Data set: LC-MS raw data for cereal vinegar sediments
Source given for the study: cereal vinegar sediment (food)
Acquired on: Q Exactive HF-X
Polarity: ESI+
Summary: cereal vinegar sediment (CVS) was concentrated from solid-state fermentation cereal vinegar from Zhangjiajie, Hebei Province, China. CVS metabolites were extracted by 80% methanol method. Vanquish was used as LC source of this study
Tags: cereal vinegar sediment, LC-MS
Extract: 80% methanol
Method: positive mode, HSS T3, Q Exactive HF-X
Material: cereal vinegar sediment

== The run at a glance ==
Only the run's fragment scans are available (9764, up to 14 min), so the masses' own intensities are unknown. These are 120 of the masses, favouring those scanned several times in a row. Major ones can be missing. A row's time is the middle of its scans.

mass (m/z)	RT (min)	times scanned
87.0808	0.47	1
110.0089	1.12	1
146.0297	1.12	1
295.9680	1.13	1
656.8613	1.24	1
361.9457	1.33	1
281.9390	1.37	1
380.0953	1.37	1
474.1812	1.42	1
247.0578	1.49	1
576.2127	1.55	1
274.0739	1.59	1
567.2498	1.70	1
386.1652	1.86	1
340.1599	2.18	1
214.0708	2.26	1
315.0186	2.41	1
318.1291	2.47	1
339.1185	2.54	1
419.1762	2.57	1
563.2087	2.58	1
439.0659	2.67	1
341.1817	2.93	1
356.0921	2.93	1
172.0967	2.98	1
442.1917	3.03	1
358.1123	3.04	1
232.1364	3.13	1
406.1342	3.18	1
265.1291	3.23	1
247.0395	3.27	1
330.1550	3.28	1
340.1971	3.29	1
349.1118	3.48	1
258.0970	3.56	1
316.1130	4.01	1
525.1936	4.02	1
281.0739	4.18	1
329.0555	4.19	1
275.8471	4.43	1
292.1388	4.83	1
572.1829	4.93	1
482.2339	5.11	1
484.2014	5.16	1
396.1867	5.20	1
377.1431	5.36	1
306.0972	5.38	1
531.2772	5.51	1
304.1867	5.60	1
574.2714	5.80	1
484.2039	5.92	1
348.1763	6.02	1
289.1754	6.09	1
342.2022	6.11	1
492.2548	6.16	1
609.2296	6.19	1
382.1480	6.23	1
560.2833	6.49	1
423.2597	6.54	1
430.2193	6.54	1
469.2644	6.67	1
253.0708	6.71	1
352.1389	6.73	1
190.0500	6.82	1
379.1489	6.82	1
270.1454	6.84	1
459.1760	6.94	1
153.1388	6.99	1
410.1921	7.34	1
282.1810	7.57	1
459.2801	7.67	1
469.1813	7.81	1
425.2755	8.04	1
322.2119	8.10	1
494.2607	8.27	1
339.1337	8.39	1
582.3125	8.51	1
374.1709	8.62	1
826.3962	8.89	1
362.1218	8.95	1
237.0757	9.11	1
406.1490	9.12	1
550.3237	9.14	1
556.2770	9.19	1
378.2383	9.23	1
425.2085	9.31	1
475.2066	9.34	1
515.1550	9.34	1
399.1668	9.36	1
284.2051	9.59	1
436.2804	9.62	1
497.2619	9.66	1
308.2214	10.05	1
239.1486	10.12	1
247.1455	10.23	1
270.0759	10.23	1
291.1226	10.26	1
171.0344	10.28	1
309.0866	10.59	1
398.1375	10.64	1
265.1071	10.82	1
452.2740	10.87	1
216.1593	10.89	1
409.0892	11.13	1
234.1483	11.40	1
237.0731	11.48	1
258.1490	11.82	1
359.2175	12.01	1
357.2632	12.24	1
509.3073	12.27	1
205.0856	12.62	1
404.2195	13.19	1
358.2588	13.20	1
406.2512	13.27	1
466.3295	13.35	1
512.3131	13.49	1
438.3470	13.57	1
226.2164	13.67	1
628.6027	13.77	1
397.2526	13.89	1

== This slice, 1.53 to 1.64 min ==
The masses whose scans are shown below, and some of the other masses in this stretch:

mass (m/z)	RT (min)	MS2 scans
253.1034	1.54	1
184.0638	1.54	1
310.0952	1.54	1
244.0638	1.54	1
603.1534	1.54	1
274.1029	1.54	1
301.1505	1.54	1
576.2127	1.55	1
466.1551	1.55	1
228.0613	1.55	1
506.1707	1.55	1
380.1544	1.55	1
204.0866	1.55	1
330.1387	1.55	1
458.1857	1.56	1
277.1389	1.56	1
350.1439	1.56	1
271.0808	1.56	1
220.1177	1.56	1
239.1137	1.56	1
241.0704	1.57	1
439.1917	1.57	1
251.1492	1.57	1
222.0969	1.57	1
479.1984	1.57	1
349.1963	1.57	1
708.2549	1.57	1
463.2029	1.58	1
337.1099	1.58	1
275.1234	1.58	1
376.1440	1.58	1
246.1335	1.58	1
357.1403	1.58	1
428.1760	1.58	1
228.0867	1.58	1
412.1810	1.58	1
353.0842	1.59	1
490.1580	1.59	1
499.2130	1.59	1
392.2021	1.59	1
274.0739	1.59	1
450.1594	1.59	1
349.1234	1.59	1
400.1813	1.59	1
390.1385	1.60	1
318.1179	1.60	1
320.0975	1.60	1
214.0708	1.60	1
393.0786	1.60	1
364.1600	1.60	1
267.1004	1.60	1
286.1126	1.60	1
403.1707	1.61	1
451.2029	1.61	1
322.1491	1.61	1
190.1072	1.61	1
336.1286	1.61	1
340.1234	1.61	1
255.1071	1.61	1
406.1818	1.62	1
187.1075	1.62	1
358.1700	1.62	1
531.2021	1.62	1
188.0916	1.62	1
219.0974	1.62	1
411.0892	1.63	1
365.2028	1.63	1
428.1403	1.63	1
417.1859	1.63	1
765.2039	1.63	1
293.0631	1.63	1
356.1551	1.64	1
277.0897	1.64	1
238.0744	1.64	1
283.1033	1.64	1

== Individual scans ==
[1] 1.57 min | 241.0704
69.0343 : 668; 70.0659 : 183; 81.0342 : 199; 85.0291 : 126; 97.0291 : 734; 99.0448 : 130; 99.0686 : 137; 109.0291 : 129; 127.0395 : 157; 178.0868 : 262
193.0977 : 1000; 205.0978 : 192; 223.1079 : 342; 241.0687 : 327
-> Losses from the precursor: C5H8O4 to 109.0291. Small ions: 127.0395 C6H7O3+, 109.0291 C6H5O2+, 99.0448 C5H7O2+, 97.0291 C5H5O2+, 85.0291 C4H5O2+, 81.0342 C5H5O+, 70.0659 C4H8N+, 69.0343 C4H5O+. Often a marker: 70.0659 (proline immonium); isomers are possible.

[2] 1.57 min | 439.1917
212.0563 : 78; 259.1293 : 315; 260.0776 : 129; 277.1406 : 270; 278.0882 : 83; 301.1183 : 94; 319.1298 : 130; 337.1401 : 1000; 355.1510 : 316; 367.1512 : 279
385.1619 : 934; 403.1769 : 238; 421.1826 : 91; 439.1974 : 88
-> Formula candidates: C17H31N2O11+ 0.86. If right, neutral C17H30N2O11, [M+H]+. Assuming C17H31N2O11+: assigned ions: 421.1826 C17H29N2O10+, 385.1619 C17H25N2O8+, 367.1512 C17H23N2O7+, 355.1510 C16H23N2O7+, 337.1401 C16H21N2O6+, 319.1298 C16H19N2O5+, 278.0882 C10H16NO8+, 277.1406 C11H21N2O6+, 260.0776 C10H14NO7+, 259.1293 C11H19N2O5+, 212.0563 C9H10NO5+. Losses from the precursor: 3 H2O to 385.1619, C6H10O5 to 277.1406, C6H12O6 to 259.1293.

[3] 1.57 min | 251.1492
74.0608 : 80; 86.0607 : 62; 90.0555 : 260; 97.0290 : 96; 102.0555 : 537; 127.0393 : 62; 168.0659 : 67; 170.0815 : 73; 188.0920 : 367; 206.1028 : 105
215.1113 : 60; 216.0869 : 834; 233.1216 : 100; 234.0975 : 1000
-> Small ions: 102.0555 C4H8NO2+, 90.0555 C3H8NO2+, 86.0607 C4H8NO+, 74.0608 C3H8NO+.

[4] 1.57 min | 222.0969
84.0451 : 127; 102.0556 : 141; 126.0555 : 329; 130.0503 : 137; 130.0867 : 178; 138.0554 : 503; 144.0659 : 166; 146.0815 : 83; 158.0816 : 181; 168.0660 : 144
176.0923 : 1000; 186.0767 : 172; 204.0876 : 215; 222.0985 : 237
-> Ion C8H16NO6+, likely [M+H]+ of C8H15NO6; structure open.
Peak formulas, by exact mass:
- 222.0985 C8H16NO6+ precursor
- 204.0876 C8H14NO5+
- 186.0767 C8H12NO4+
- 176.0923 C7H14NO4+
- 168.0660 C8H10NO3+
- 158.0816 C7H12NO3+
- 146.0815 C6H12NO3+
- 144.0659 C6H10NO3+
- 138.0554 C7H8NO2+
- 130.0867 C6H12NO2+
- 130.0503 C5H8NO3+
- 126.0555 C6H8NO2+
- 102.0556 C4H8NO2+
- 84.0451 C4H6NO+

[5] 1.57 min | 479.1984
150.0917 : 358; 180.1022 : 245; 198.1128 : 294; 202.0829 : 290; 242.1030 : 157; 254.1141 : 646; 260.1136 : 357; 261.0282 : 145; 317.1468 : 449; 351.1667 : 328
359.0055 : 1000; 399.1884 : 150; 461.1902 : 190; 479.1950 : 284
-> Ion C18H31N4O11+, likely [M+H]+ of C18H30N4O11; structure open.
Peak formulas, by exact mass:
- 479.1950 C18H31N4O11+ precursor
- 461.1902 C18H29N4O10+
- 317.1468 C12H21N4O6+
- 261.0282 C12H7NO6+•
- 260.1136 C11H18NO6+
- 254.1141 C11H16N3O4+
- 242.1030 C11H16NO5+
- 202.0829 C7H12N3O4+
- 198.1128 C10H16NO3+
- 180.1022 C10H14NO2+
- 150.0917 C9H12NO+

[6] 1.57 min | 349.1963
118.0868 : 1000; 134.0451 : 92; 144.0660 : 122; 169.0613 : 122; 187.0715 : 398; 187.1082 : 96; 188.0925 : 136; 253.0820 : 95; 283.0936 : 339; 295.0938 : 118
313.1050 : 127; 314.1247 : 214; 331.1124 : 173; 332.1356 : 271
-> Small ions: 144.0660 C6H10NO3+, 118.0868 C5H12NO2+.

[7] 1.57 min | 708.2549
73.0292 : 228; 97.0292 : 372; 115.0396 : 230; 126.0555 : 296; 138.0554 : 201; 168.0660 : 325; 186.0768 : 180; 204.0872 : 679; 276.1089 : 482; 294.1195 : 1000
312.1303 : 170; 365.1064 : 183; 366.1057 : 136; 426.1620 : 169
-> Ion formula probably C26H46NO21+.
Peak formulas, by exact mass:
- 426.1620 C16H28NO12+
- 366.1057 C13H20NO11+
- 365.1064 C24H15NO3+•
- 312.1303 C11H22NO9+
- 294.1195 C11H20NO8+
- 276.1089 C11H18NO7+
- 204.0872 C8H14NO5+
- 186.0768 C8H12NO4+
- 168.0660 C8H10NO3+
- 138.0554 C7H8NO2+
- 126.0555 C6H8NO2+
- 115.0396 C5H7O3+
- 97.0292 C5H5O2+
- 73.0292 C3H5O2+

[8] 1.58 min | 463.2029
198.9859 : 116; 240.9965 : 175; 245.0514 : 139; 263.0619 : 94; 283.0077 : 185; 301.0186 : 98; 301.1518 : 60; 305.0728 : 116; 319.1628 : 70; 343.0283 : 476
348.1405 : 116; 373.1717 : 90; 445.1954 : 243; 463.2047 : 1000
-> Losses from the precursor: H2O to 445.1954, C6H10O5 to 301.1518.

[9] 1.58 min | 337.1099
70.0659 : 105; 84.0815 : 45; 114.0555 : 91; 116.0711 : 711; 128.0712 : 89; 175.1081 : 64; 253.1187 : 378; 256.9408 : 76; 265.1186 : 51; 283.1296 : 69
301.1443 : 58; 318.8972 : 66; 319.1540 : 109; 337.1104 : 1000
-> Small ions: 128.0712 C6H10NO2+, 116.0711 C5H10NO2+, 114.0555 C5H8NO2+, 84.0815 C5H10N+, 70.0659 C4H8N+.

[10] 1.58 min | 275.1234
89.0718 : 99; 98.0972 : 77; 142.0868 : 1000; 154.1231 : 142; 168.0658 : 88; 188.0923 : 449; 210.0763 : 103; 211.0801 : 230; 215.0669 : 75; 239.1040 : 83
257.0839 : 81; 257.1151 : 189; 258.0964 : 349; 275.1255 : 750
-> The ion is C11H19N2O6+.
Peak formulas, by exact mass:
- 275.1255 C11H19N2O6+ precursor
- 257.1151 C11H17N2O5+
- 239.1040 C11H15N2O4+
- 215.0669 C8H11N2O5+
- 210.0763 C10H12NO4+
- 188.0923 C8H14NO4+
- 168.0658 C8H10NO3+
- 154.1231 C9H16NO+
- 142.0868 C7H12NO2+
- 98.0972 C6H12N+
- 89.0718 C3H9N2O+

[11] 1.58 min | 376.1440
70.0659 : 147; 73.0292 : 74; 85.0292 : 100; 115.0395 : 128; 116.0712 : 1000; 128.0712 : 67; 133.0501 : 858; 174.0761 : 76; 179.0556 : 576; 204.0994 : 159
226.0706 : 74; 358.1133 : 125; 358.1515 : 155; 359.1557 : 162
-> The ion is C12H26NO12+.
Peak formulas, by exact mass:
- 179.0556 C6H11O6+
- 174.0761 C7H12NO4+
- 133.0501 C5H9O4+
- 115.0395 C5H7O3+
- 85.0292 C4H5O2+
- 73.0292 C3H5O2+

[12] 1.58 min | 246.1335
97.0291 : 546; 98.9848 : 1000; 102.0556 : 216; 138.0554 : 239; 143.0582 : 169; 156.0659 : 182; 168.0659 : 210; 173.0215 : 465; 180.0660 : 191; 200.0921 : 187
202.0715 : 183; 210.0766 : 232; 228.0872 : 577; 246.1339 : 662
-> The ion is C11H20NO5+. This ion alone may not settle the call.
Peak formulas, by exact mass:
- 246.1339 C11H20NO5+ precursor
- 202.0715 C8H12NO5+
- 200.0921 C9H14NO4+
- 180.0660 C9H10NO3+
- 168.0659 C8H10NO3+
- 156.0659 C7H10NO3+
- 102.0556 C4H8NO2+
- 97.0291 C5H5O2+

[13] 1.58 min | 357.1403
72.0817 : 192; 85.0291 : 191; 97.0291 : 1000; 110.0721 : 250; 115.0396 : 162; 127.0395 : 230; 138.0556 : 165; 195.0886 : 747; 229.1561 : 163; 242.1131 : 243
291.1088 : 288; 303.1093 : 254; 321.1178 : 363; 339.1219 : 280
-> Ion formula probably C14H21N4O7+.
Peak formulas, by exact mass:
- 303.1093 C14H15N4O4+
- 229.1561 C11H21N2O3+
- 195.0886 C8H11N4O2+
- 138.0556 C7H8NO2+
- 127.0395 C6H7O3+
- 115.0396 C5H7O3+
- 110.0721 C5H8N3+
- 97.0291 C5H5O2+
- 85.0291 C4H5O2+
- 72.0817 C4H10N+

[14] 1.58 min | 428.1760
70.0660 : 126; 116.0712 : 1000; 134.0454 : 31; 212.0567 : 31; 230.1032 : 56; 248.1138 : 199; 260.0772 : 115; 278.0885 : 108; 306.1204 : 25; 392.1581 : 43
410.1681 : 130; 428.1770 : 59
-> The ion is C16H30NO12+.
Peak formulas, by exact mass:
- 428.1770 C16H30NO12+ precursor
- 410.1681 C16H28NO11+
- 392.1581 C16H26NO10+
- 278.0885 C10H16NO8+
- 248.1138 C10H18NO6+
- 230.1032 C10H16NO5+
- 116.0712 C5H10NO2+
- 70.0660 C4H8N+

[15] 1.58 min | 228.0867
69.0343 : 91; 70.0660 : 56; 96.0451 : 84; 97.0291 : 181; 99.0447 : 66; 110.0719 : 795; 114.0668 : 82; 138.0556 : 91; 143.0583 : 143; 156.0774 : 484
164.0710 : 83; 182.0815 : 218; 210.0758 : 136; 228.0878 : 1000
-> Ion formula probably C10H14NO5+.

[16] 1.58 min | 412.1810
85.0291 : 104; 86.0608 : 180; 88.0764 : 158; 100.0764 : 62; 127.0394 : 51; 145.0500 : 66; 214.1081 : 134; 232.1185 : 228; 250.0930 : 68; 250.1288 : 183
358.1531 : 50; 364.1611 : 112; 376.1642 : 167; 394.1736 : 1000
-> Ion C16H30NO11+, likely [M+H]+ of C16H29NO11; structure open.
Peak formulas, by exact mass:
- 394.1736 C16H28NO10+
- 364.1611 C15H26NO9+
- 250.1288 C10H20NO6+
- 250.0930 C9H16NO7+
- 232.1185 C10H18NO5+
- 214.1081 C10H16NO4+
- 145.0500 C6H9O4+
- 127.0394 C6H7O3+
- 100.0764 C5H10NO+
- 88.0764 C4H10NO+
- 86.0608 C4H8NO+
- 85.0291 C4H5O2+

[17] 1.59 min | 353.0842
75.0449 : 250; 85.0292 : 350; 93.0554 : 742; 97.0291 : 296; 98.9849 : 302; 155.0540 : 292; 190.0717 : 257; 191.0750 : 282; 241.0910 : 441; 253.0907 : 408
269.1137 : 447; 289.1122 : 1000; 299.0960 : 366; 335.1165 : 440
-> Ion formula probably C14H18NaO9+.

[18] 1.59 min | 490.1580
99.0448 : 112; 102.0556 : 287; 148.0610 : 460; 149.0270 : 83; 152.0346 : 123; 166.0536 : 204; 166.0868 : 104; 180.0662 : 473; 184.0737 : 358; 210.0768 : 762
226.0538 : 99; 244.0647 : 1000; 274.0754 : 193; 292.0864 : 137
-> Formula candidates: C19H29N3O10P+ 0.58. If right, neutral C19H28N3O10P, [M+H]+. Assuming C19H29N3O10P+: assigned ions: 292.0864 C13H15N3O3P+, 210.0768 C10H12NO4+, 184.0737 C5H15NO4P+, 180.0662 C9H10NO3+, 166.0868 C9H12NO2+, 152.0346 C7H6NO3+, 148.0610 C5H10NO4+, 102.0556 C4H8NO2+, 99.0448 C5H7O2+. Losses from the precursor: C12H20O10 to 166.0536.

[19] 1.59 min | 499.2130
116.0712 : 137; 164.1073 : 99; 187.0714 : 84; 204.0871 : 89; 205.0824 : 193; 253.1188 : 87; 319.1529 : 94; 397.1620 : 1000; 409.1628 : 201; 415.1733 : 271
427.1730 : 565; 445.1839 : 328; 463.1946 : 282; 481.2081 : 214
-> Ion C19H35N2O13+, likely [M+H]+ of C19H34N2O13; structure open.
Peak formulas, by exact mass:
- 463.1946 C19H31N2O11+
- 445.1839 C19H29N2O10+
- 427.1730 C19H27N2O9+
- 415.1733 C18H27N2O9+
- 409.1628 C19H25N2O8+
- 397.1620 C18H25N2O8+
- 253.1188 C12H17N2O4+
- 205.0824 C7H13N2O5+
- 204.0871 C8H14NO5+
- 187.0714 C7H11N2O4+
- 164.1073 C10H14NO+
- 116.0712 C5H10NO2+

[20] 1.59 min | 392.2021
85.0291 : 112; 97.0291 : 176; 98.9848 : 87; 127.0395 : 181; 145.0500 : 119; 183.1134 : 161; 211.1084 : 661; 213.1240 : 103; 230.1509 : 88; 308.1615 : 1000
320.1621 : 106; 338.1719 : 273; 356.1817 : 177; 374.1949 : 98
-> Ion formula probably C16H30N3O8+.
Peak formulas, by exact mass:
- 374.1949 C16H28N3O7+
- 338.1719 C16H24N3O5+
- 320.1621 C16H22N3O4+
- 308.1615 C15H22N3O4+
- 230.1509 C10H20N3O3+
- 213.1240 C10H17N2O3+
- 211.1084 C10H15N2O3+
- 183.1134 C9H15N2O2+
- 145.0500 C6H9O4+
- 127.0395 C6H7O3+
- 97.0291 C5H5O2+
- 85.0291 C4H5O2+

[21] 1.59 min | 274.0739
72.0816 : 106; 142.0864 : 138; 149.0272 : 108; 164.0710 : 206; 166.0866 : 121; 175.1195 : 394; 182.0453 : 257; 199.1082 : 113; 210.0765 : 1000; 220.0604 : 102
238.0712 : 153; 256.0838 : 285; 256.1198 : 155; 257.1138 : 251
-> Small ions: 72.0816 C4H10N+.

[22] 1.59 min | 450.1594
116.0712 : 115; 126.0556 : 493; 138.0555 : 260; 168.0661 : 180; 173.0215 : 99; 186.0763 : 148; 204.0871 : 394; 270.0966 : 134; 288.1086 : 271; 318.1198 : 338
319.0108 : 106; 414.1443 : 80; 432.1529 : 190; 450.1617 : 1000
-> Ion C16H29NNaO12+, likely [M+Na]+ of C16H29NO12; structure open. This ion alone may not settle the call.
Peak formulas, by exact mass:
- 450.1617 C16H29NNaO12+ precursor
- 318.1198 C13H20NO8+
- 288.1086 C12H18NO7+
- 270.0966 C10H17NNaO6+
- 204.0871 C8H14NO5+
- 186.0763 C8H12NO4+
- 168.0661 C8H10NO3+
- 138.0555 C7H8NO2+
- 126.0556 C6H8NO2+
- 116.0712 C5H10NO2+

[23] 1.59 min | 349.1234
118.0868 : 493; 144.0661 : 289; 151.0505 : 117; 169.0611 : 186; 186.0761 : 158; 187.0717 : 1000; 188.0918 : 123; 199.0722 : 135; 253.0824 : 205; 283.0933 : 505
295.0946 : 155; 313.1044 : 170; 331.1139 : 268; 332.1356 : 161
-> Ion formula probably C13H21N2O9+.
Peak formulas, by exact mass:
- 313.1044 C13H17N2O7+
- 295.0946 C13H15N2O6+
- 283.0933 C12H15N2O6+
- 253.0824 C11H13N2O5+
- 199.0722 C8H11N2O4+
- 188.0918 C8H14NO4+
- 187.0717 C7H11N2O4+
- 186.0761 C8H12NO4+
- 169.0611 C7H9N2O3+
- 151.0505 C7H7N2O2+
- 144.0661 C6H10NO3+
- 118.0868 C5H12NO2+

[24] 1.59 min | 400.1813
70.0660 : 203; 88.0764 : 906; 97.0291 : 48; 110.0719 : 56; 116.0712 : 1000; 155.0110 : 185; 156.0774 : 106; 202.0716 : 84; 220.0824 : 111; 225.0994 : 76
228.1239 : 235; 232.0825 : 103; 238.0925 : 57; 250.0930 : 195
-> Ion formula probably C15H30NO11+.
Peak formulas, by exact mass:
- 250.0930 C9H16NO7+
- 238.0925 C8H16NO7+
- 220.0824 C8H14NO6+
- 202.0716 C8H12NO5+
- 116.0712 C5H10NO2+
- 97.0291 C5H5O2+
- 88.0764 C4H10NO+
- 70.0660 C4H8N+

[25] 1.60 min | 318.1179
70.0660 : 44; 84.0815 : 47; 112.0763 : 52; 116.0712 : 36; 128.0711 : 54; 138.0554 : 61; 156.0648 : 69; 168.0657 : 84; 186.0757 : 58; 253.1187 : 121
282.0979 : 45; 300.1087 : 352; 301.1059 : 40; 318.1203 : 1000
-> The ion is C13H20NO8+. This ion alone may not settle the call.
Peak formulas, by exact mass:
- 318.1203 C13H20NO8+ precursor
- 300.1087 C13H18NO7+
- 282.0979 C13H16NO6+
- 168.0657 C8H10NO3+
- 138.0554 C7H8NO2+
- 128.0711 C6H10NO2+
- 116.0712 C5H10NO2+
- 112.0763 C6H10NO+
- 84.0815 C5H10N+
- 70.0660 C4H8N+

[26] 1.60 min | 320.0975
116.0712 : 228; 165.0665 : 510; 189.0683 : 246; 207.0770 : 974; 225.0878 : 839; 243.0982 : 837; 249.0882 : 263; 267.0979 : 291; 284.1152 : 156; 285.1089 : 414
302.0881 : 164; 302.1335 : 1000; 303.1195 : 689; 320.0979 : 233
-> Ion formula probably C12H18NO9+. This ion alone may not settle the call. Some main peaks are unassigned, so the spectrum may be mixed.

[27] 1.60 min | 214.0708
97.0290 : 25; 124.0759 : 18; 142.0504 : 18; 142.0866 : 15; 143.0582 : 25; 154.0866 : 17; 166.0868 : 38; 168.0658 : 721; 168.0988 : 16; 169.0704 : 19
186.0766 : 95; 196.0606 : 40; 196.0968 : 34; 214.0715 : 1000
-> The ion is C9H12NO5+.
Peak formulas, by exact mass:
- 214.0715 C9H12NO5+ precursor
- 196.0606 C9H10NO4+
- 186.0766 C8H12NO4+
- 168.0658 C8H10NO3+

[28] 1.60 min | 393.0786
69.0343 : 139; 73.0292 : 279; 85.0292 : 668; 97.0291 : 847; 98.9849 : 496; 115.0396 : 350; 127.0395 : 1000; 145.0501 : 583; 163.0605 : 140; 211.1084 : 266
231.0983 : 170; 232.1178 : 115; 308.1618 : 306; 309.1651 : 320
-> Ion formula probably C11H22O13P+.
Peak formulas, by exact mass:
- 163.0605 C6H11O5+
- 145.0501 C6H9O4+
- 127.0395 C6H7O3+
- 115.0396 C5H7O3+
- 98.9849 H4O4P+
- 97.0291 C5H5O2+
- 85.0292 C4H5O2+
- 73.0292 C3H5O2+
- 69.0343 C4H5O+

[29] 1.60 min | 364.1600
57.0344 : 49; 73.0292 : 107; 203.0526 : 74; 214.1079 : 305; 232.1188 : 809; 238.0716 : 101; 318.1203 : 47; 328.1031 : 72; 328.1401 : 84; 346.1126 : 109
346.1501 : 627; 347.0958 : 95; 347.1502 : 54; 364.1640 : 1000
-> Ion C15H26NO9+, likely [M+H]+ of C15H25NO9; structure open.
Peak formulas, by exact mass:
- 364.1640 C15H26NO9+ precursor
- 346.1501 C15H24NO8+
- 328.1401 C15H22NO7+
- 318.1203 C13H20NO8+
- 232.1188 C10H18NO5+
- 214.1079 C10H16NO4+
- 73.0292 C3H5O2+
- 57.0344 C3H5O+

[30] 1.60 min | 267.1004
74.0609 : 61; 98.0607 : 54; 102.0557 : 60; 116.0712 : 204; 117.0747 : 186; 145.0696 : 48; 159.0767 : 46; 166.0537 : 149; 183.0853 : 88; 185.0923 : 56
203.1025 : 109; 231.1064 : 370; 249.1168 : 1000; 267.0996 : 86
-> Small ions: 116.0712 C5H10NO2+, 102.0557 C4H8NO2+, 98.0607 C5H8NO+, 74.0609 C3H8NO+.

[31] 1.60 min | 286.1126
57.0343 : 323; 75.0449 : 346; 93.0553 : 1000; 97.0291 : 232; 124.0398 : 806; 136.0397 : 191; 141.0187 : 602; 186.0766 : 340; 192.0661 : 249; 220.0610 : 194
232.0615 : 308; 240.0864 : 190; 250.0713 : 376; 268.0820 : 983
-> Small ions: 124.0398 C6H6NO2+, 97.0291 C5H5O2+, 93.0553 C3H9O3+, 75.0449 C3H7O2+, 57.0343 C3H5O+.

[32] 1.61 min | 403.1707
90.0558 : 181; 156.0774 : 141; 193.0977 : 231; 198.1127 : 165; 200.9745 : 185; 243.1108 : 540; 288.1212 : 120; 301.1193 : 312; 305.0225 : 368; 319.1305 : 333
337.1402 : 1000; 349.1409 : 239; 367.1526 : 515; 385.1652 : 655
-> Losses from the precursor: 2 H2O to 367.1526, 3 H2O to 349.1409. Small ions: 156.0774 C6H10N3O2+, 90.0558 C3H8NO2+.

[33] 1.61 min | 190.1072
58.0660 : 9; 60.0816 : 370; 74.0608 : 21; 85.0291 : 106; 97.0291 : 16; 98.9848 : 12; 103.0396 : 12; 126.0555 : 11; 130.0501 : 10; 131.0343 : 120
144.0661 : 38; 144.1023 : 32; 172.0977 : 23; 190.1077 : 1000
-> The ion is C8H16NO4+.
Peak formulas, by exact mass:
- 190.1077 C8H16NO4+ precursor
- 172.0977 C8H14NO3+
- 144.1023 C7H14NO2+
- 144.0661 C6H10NO3+
- 131.0343 C5H7O4+
- 97.0291 C5H5O2+
- 85.0291 C4H5O2+
- 74.0608 C3H8NO+
- 60.0816 C3H10N+

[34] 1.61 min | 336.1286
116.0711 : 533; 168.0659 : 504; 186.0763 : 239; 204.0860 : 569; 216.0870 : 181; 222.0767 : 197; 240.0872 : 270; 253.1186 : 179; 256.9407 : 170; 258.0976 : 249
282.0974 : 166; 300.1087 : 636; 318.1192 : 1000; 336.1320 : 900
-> The ion is C13H22NO9+.
Peak formulas, by exact mass:
- 336.1320 C13H22NO9+ precursor
- 318.1192 C13H20NO8+
- 300.1087 C13H18NO7+
- 258.0976 C11H16NO6+
- 240.0872 C11H14NO5+
- 222.0767 C11H12NO4+
- 216.0870 C9H14NO5+
- 186.0763 C8H12NO4+
- 168.0659 C8H10NO3+
- 116.0711 C5H10NO2+

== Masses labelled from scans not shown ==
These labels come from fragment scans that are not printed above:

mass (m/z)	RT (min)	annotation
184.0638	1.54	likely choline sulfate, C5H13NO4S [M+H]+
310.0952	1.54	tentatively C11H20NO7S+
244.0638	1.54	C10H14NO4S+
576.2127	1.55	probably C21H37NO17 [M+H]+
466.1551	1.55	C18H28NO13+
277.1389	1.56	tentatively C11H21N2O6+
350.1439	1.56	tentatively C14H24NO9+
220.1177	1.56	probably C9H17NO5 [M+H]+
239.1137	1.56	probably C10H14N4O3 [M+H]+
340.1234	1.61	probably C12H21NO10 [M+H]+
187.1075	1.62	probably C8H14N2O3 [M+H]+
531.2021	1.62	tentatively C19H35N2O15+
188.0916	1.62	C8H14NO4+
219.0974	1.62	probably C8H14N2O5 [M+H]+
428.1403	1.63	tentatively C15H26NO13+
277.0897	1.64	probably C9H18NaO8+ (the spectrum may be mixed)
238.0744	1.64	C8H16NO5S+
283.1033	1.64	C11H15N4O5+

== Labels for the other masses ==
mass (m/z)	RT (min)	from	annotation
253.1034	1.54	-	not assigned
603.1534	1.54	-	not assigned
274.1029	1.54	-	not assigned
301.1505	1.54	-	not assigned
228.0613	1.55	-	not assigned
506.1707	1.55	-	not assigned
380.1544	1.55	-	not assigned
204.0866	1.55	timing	probably [M+H-H2O]+ of the molecule that gives 222.0969 (C8H15NO6)
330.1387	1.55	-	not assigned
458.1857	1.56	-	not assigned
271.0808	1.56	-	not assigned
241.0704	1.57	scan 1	not assigned
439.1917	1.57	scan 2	not assigned
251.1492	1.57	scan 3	not assigned
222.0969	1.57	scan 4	probably C8H15NO6 [M+H]+
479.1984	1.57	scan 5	probably C18H30N4O11 [M+H]+
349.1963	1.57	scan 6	not assigned
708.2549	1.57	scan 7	tentatively C26H46NO21+
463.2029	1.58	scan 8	not assigned
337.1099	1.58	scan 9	not assigned
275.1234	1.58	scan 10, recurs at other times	C11H19N2O6+ (perhaps background, or a peak's tail)
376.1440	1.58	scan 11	C12H26NO12+
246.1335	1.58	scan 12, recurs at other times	probably C11H20NO5+ (perhaps background, or a peak's tail)
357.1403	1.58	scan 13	tentatively C14H21N4O7+
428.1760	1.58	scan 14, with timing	probably [M+H]+ of the molecule that gives 450.1594 (C16H29NO12)
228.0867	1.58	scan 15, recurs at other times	tentatively C10H14NO5+ (perhaps background, or a peak's tail)
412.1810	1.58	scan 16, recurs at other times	probably C16H29NO11 [M+H]+ (perhaps background, or a peak's tail)
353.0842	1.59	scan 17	tentatively C14H18NaO9+
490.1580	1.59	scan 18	not assigned
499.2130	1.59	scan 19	probably C19H34N2O13 [M+H]+
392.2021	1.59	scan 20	tentatively C16H30N3O8+
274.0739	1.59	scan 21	not assigned
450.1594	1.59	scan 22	probably C16H29NO12 [M+Na]+
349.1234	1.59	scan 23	tentatively C13H21N2O9+
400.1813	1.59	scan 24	tentatively C15H30NO11+
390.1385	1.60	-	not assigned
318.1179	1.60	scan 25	probably C13H20NO8+
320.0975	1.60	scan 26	tentatively C12H18NO9+ (the spectrum may be mixed)
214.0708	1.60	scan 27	C9H12NO5+
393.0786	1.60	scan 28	tentatively C11H22O13P+
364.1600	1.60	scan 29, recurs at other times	probably C15H25NO9 [M+H]+ (perhaps background, or a peak's tail)
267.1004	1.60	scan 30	not assigned
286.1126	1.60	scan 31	not assigned
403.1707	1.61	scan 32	not assigned
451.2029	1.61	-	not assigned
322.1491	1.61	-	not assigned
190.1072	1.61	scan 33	C8H16NO4+
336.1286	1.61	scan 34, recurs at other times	C13H22NO9+ (perhaps background, or a peak's tail)
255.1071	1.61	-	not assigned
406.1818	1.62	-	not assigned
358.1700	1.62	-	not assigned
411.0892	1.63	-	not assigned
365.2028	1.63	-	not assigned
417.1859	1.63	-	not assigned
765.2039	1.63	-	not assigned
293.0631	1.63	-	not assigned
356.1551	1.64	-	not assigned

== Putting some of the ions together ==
- At 1.57 min, 2 masses probably come from one molecule, C8H15NO6: 222.0969 [M+H]+ and 204.0866 [M+H-H2O]+.
- At 1.59 min, 2 masses probably come from one molecule, C16H29NO12: 450.1594 [M+Na]+ and 428.1760 [M+H]+.